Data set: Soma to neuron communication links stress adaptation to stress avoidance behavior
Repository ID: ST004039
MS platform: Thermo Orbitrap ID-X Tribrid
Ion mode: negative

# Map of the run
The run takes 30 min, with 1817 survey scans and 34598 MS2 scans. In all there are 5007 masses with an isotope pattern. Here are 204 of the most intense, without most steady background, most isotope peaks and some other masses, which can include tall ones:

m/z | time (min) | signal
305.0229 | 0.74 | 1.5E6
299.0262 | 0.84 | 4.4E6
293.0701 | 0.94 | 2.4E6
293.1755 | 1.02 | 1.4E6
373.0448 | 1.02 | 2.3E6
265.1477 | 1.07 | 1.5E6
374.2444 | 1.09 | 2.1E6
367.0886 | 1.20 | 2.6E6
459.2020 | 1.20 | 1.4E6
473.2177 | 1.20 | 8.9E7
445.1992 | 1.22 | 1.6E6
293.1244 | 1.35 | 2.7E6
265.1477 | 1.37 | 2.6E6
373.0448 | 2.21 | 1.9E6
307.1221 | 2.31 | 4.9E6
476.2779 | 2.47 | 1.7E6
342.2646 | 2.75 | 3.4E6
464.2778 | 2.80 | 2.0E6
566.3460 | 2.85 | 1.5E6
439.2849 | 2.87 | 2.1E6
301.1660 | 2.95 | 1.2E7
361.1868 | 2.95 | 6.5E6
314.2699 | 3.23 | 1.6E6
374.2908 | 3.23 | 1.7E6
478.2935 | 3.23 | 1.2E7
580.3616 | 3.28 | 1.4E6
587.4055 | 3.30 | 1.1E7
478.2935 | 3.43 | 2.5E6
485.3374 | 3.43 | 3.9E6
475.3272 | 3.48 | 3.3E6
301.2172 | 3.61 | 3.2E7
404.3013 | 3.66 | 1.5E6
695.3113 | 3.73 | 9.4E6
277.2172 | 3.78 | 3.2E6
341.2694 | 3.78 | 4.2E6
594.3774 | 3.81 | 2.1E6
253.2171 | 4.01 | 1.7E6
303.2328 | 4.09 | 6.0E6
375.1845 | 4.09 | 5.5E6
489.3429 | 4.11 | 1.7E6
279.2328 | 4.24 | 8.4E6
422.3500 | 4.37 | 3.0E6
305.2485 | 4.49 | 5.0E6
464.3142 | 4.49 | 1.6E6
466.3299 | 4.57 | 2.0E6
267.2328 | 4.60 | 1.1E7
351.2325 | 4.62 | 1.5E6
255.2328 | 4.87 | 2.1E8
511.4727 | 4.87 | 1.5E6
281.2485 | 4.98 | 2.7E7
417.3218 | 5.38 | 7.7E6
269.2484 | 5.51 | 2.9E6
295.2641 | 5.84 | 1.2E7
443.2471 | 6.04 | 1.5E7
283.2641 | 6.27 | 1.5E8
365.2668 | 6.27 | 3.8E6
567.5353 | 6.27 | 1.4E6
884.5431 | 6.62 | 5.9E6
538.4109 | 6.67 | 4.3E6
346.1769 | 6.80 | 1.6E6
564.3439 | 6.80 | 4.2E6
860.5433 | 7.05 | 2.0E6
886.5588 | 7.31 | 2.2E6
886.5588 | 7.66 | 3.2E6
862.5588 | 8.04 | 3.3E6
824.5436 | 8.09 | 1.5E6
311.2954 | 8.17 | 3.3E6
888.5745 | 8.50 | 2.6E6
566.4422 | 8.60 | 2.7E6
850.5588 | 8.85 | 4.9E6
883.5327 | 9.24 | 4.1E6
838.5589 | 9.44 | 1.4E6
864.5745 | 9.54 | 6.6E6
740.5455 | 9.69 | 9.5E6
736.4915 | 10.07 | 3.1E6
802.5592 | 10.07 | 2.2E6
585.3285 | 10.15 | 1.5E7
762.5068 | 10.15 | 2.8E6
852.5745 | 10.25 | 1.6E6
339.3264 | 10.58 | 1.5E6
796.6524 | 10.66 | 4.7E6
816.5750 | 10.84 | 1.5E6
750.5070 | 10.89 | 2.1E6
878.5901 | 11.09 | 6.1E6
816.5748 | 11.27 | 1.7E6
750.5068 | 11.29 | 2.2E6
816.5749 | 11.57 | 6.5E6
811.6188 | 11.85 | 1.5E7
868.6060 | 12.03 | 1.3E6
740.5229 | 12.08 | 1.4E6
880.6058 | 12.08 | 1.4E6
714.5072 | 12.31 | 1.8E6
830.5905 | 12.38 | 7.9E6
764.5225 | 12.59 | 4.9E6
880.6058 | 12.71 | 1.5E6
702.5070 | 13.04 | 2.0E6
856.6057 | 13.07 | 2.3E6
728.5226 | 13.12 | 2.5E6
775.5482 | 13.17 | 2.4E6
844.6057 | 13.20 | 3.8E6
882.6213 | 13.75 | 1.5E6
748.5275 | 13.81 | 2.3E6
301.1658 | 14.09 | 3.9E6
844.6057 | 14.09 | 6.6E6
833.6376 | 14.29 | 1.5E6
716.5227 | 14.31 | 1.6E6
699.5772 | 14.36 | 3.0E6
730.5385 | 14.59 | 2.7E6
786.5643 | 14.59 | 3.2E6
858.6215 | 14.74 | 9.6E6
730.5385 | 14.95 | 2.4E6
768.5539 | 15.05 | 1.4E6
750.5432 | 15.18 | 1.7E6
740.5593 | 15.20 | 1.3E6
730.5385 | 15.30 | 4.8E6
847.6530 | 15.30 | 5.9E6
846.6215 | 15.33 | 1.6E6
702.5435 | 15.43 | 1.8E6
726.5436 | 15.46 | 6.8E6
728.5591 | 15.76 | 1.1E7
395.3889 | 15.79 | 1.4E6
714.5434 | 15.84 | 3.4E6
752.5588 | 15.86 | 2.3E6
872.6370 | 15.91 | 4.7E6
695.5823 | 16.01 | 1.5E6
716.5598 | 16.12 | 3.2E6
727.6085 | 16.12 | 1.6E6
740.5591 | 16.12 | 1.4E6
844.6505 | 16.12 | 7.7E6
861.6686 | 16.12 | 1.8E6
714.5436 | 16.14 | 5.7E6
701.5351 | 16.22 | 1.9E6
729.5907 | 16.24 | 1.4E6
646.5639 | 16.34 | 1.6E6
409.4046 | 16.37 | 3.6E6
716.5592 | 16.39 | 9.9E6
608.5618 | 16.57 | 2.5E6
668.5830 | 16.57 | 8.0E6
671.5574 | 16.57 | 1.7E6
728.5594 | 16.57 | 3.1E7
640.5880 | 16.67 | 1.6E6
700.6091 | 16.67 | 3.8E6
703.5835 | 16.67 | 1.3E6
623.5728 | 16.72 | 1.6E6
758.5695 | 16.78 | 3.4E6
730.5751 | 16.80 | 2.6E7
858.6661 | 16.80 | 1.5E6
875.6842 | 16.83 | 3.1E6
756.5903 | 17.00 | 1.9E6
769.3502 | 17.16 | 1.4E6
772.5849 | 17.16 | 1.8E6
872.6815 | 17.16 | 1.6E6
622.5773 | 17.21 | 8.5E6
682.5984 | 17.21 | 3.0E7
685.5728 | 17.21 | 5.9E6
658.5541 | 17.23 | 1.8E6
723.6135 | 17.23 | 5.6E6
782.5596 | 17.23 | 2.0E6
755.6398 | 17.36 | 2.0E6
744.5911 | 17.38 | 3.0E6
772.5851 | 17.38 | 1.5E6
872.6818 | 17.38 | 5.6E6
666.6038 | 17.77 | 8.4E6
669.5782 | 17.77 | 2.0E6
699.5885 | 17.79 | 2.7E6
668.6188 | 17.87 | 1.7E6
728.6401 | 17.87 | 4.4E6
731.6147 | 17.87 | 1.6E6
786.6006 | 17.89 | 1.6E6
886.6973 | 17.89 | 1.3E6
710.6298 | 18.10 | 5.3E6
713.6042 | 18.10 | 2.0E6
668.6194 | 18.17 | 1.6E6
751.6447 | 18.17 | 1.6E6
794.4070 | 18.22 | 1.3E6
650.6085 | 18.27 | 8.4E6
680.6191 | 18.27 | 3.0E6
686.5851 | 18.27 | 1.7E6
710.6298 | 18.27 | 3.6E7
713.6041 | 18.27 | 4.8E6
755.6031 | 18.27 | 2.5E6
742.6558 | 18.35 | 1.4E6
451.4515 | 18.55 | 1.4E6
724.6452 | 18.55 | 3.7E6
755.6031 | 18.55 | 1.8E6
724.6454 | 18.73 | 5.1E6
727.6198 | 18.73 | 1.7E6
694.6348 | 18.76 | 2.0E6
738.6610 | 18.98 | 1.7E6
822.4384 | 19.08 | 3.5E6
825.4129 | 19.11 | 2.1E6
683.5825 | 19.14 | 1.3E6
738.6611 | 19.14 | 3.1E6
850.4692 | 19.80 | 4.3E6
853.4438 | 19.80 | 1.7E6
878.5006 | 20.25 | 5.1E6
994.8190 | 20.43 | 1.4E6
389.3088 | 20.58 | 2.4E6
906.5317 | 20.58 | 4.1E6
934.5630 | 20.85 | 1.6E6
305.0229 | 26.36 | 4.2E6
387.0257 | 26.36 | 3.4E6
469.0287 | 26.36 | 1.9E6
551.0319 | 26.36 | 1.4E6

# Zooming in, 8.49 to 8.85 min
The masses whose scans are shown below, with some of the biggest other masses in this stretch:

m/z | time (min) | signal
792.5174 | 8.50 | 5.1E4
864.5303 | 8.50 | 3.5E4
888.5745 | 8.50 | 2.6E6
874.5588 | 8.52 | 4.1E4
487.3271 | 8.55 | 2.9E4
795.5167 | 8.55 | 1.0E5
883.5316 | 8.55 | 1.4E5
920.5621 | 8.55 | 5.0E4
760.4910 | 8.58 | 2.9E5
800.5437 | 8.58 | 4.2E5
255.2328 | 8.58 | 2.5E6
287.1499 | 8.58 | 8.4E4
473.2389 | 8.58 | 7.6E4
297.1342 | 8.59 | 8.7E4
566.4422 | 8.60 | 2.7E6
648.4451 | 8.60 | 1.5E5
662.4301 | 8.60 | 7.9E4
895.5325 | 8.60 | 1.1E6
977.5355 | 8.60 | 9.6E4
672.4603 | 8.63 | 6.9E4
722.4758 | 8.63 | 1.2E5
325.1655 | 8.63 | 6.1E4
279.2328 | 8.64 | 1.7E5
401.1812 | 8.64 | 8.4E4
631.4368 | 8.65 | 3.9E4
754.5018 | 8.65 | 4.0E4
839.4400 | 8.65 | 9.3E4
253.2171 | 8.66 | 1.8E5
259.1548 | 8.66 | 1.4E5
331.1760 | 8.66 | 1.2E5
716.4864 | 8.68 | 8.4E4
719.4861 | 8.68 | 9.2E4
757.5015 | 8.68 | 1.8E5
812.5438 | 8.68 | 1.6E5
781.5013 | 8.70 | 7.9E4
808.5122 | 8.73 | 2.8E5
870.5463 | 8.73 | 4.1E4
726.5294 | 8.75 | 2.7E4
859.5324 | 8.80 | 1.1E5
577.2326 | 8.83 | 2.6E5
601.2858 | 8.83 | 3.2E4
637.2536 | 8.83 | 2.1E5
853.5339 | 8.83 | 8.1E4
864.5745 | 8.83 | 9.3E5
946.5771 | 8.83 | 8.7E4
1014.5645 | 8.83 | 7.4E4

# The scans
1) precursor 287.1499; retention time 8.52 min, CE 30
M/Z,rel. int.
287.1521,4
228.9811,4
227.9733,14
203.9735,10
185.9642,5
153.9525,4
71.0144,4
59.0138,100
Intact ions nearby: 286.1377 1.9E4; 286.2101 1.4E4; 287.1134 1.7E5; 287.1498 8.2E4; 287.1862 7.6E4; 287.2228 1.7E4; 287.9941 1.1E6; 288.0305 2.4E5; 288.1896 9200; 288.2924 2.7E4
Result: Tentative composition C14H23O6-. The spectrum may be mixed.
Annotated peaks: 59.0138 C2H3O2- | 287.1521 C14H23O6- precursor

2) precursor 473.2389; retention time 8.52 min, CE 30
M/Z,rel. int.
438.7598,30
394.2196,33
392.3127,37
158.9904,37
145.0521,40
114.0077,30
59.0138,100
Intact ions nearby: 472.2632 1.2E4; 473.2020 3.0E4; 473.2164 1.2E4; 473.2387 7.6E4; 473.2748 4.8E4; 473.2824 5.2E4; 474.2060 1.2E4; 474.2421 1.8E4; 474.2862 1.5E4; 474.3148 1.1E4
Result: Tentative composition C23H37O10-. This scan alone may not settle the call. The spectrum may be mixed.

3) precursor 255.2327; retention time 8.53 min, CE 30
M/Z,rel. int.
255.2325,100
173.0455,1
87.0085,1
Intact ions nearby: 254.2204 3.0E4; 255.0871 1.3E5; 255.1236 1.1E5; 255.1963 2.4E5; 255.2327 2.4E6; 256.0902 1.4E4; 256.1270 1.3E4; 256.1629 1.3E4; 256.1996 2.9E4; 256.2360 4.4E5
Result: Tentative composition C16H31O2-. This scan alone may not settle the call.

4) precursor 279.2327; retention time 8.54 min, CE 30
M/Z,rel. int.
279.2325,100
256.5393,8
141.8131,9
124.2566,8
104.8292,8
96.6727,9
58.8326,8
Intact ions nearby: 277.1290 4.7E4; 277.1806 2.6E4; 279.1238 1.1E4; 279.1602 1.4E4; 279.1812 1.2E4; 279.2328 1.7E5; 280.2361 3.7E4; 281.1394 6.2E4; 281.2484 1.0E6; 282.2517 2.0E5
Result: The ion is C18H31O2-. May be an in-source fragment.

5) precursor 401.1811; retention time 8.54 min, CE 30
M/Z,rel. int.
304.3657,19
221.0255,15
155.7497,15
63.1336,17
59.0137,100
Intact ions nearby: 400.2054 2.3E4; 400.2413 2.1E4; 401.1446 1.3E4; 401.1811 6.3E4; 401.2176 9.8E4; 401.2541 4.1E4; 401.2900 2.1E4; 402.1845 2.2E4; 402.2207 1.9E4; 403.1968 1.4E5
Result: Tentative composition C19H29O9-. The spectrum may be mixed.
Annotated peaks: 59.0137 C2H3O2-

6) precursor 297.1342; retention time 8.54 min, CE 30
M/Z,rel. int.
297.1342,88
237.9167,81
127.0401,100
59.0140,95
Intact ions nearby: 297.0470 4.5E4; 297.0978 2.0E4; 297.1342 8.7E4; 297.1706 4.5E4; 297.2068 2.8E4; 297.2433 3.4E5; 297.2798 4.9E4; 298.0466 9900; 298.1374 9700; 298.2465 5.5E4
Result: Tentative composition C15H21O6-. This ion alone may not settle the call. The spectrum may be mixed.
Annotated peaks: 59.0140 C2H3O2- | 127.0401 C6H7O3- | 297.1342 C15H21O6- precursor

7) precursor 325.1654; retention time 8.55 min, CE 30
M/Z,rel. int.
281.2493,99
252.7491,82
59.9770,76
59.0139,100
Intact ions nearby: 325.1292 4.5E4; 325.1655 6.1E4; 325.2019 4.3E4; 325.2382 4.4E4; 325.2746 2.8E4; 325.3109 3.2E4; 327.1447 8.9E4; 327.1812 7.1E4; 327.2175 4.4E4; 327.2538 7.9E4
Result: The ion is C17H25O6-. This ion alone may not settle the call. The spectrum may be mixed.

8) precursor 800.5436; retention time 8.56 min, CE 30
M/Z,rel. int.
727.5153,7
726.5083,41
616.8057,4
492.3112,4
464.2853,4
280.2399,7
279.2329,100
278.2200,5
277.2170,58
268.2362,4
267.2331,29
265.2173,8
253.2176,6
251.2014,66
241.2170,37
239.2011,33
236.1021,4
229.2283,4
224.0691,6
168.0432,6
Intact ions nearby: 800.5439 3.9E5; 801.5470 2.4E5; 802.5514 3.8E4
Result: [M+CH3COO]- of PC 33:3, C41H76NO8P (rule-based lipid annotation). Only the total of carbons and double bonds is known.
Annotated peaks: 168.0432 C4H11NO4P- | 224.0691 C7H15NO5P- | 239.2011 C15H27O2- | 241.2170 C15H29O2- | 251.2014 C16H27O2- | 253.2176 C16H29O2- | 265.2173 C17H29O2- | 267.2331 C17H31O2- | 277.2170 C18H29O2- | 279.2329 C18H31O2- | 726.5083 C40H73NO8P- (loss of C3H6O2)

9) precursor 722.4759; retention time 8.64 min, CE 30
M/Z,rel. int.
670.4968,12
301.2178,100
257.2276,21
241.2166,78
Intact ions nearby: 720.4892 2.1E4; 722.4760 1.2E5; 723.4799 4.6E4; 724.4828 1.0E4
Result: C40H69NO8P-; most likely C40H70NO8P as [M-H]-. No structure assigned. Class: Glycerophospholipids.
Annotated peaks: 241.2166 C15H29O2- | 257.2276 C19H29- | 301.2178 C20H29O2-

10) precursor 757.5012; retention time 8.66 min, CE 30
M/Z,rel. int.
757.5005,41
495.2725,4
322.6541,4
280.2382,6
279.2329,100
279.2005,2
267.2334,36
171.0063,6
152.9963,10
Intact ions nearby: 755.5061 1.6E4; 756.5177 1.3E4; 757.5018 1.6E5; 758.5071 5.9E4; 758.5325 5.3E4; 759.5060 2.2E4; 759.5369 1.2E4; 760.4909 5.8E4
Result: Fragments are those of a phosphatidylglycerol (or its isomer BMP). Mass fits PG 17:1_18:2, C41H75O10P, as [M-H]-.
Annotated peaks: 152.9963 C3H6O5P- | 171.0063 C3H8O6P- | 267.2334 C17H31O2- | 279.2329 C18H31O2- | 757.5005 C41H74O10P- precursor

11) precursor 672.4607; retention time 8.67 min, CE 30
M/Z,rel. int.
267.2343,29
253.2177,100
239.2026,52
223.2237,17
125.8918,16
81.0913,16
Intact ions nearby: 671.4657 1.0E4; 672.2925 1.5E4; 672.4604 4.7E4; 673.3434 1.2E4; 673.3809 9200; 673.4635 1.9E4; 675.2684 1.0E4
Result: C36H67NO8P-; most likely C36H68NO8P as [M-H]-. No structure assigned.
Annotated peaks: 239.2026 C15H27O2- | 253.2177 C16H29O2-

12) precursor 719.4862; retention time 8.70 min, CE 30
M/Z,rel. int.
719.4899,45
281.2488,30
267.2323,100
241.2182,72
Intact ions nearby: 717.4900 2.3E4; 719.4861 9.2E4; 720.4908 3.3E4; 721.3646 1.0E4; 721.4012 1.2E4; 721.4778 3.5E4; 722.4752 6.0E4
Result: C38H72O10P-; most likely C38H73O10P as [M-H]-. No structure assigned.
Annotated peaks: 241.2182 C15H29O2- | 267.2323 C17H31O2- | 281.2488 C18H33O2- | 719.4899 C38H72O10P- precursor

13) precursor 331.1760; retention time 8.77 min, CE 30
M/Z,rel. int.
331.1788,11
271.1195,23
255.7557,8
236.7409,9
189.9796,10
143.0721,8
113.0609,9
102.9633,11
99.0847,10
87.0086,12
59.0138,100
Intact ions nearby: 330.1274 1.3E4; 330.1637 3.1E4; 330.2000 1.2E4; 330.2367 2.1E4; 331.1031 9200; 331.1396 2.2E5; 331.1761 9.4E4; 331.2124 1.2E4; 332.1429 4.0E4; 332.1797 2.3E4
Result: The ion is C16H27O7-.
Annotated peaks: 59.0138 C2H3O2- | 87.0086 C3H3O3- | 113.0609 C6H9O2- | 143.0721 C7H11O3- | 271.1195 C13H19O6- (loss of C3H8O) | 331.1788 C16H27O7- precursor

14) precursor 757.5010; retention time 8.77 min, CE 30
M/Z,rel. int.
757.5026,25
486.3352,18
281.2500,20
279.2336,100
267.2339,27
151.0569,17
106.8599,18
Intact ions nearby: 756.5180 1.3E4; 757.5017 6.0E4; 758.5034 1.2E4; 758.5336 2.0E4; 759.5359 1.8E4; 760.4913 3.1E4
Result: C41H74O10P-; most likely C41H75O10P as [M-H]-. No structure assigned. Class: Glycerophospholipids.
Annotated peaks: 279.2336 C18H31O2- | 486.3352 C30H46O5-• | 757.5026 C41H74O10P- precursor

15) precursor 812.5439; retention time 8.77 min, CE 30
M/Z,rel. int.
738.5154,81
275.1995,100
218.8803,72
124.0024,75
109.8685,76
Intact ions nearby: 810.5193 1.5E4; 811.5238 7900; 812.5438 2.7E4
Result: Tentative composition C44H79NO10P-.

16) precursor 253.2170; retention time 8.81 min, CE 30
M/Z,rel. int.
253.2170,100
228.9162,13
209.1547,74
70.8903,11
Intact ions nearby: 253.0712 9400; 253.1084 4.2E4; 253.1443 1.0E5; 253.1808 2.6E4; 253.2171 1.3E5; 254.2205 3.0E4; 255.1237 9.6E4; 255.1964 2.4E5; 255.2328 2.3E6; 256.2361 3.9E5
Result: C16H29O2-; most likely C16H30O2 as [M-H]-. No structure assigned. The spectrum may be mixed.
Annotated peaks: 209.1547 C13H21O2- (loss of C3H8) | 253.2170 C16H29O2- precursor

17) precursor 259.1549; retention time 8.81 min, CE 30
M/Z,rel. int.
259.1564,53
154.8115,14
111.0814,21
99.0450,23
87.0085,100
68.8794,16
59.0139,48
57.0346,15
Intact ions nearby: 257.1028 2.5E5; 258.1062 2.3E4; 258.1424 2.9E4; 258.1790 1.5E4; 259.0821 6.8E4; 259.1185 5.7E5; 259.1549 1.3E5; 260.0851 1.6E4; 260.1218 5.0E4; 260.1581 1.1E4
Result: The ion is C13H23O5-.
Annotated peaks: 57.0346 C3H5O- | 59.0139 C2H3O2- | 87.0085 C3H3O3- | 99.0450 C5H7O2- | 111.0814 C7H11O- | 259.1564 C13H23O5- precursor

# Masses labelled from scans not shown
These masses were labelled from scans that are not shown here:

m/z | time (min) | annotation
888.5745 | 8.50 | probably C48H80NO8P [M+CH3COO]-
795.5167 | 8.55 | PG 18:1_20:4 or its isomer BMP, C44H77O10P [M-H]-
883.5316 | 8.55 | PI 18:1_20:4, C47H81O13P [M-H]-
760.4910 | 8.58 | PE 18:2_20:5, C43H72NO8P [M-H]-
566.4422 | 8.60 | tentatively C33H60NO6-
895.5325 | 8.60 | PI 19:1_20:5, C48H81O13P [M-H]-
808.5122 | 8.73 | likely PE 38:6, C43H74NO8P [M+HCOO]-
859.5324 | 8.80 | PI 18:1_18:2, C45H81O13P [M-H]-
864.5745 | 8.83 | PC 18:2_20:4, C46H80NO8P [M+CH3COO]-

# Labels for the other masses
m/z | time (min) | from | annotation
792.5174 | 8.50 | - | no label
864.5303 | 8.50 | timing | probably [M+Cl]- of the molecule that gives 888.5745 (C48H80NO8P)
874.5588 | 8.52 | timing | probably [M+HCOO]- of the molecule that gives 888.5745 (C48H80NO8P)
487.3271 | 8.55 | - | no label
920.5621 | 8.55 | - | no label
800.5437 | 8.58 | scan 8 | PC 33:3, C41H76NO8P [M+CH3COO]-
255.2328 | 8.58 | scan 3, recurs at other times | tentatively C16H31O2- (perhaps background, or a peak's tail)
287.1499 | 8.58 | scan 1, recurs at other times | tentatively C14H23O6- (the spectrum may be mixed) (perhaps background, or a peak's tail)
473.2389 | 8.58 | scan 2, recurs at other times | tentatively C23H37O10- (the spectrum may be mixed) (perhaps background, or a peak's tail)
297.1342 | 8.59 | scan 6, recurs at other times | tentatively C15H21O6- (the spectrum may be mixed) (perhaps background, or a peak's tail)
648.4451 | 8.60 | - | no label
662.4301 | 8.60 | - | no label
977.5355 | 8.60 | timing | probably [M-H+CH3COONa]- of the molecule that gives 895.5325 (PI 19:1_20:5)
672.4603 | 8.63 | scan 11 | probably C36H68NO8P [M-H]-
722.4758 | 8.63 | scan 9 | probably C40H70NO8P [M-H]-
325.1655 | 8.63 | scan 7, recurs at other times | probably C17H25O6- (the spectrum may be mixed) (perhaps background, or a peak's tail)
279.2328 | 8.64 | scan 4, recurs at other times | probably C18H31O2- (perhaps background, or a peak's tail)
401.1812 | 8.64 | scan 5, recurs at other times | tentatively C19H29O9- (the spectrum may be mixed) (perhaps background, or a peak's tail)
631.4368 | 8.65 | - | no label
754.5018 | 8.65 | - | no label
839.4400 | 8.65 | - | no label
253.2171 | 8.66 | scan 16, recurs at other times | probably C16H30O2 [M-H]- (the spectrum may be mixed) (perhaps background, or a peak's tail)
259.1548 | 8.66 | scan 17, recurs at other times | C13H23O5- (perhaps background, or a peak's tail)
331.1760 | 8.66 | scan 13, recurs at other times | C16H27O7- (perhaps background, or a peak's tail)
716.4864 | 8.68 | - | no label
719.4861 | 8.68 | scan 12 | probably C38H73O10P [M-H]-
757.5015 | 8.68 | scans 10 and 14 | PG 17:1_18:2 or its isomer BMP, C41H75O10P [M-H]-
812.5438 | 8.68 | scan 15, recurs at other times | tentatively C44H79NO10P- (perhaps background, or a peak's tail)
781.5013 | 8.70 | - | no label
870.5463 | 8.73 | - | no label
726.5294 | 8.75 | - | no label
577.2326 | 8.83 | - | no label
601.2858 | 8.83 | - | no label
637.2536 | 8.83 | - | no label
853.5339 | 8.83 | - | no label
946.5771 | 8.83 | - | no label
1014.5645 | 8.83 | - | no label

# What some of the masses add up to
- At 8.50 min, 3 masses probably come from one molecule, C48H80NO8P: 888.5745 [M+CH3COO]-, 874.5588 [M+HCOO]- and 864.5303 [M+Cl]-.
- At 8.60 min, 2 masses probably come from one molecule, PI 19:1_20:5 (C48H81O13P): 895.5325 [M-H]- and 977.5355 [M-H+CH3COONa]-.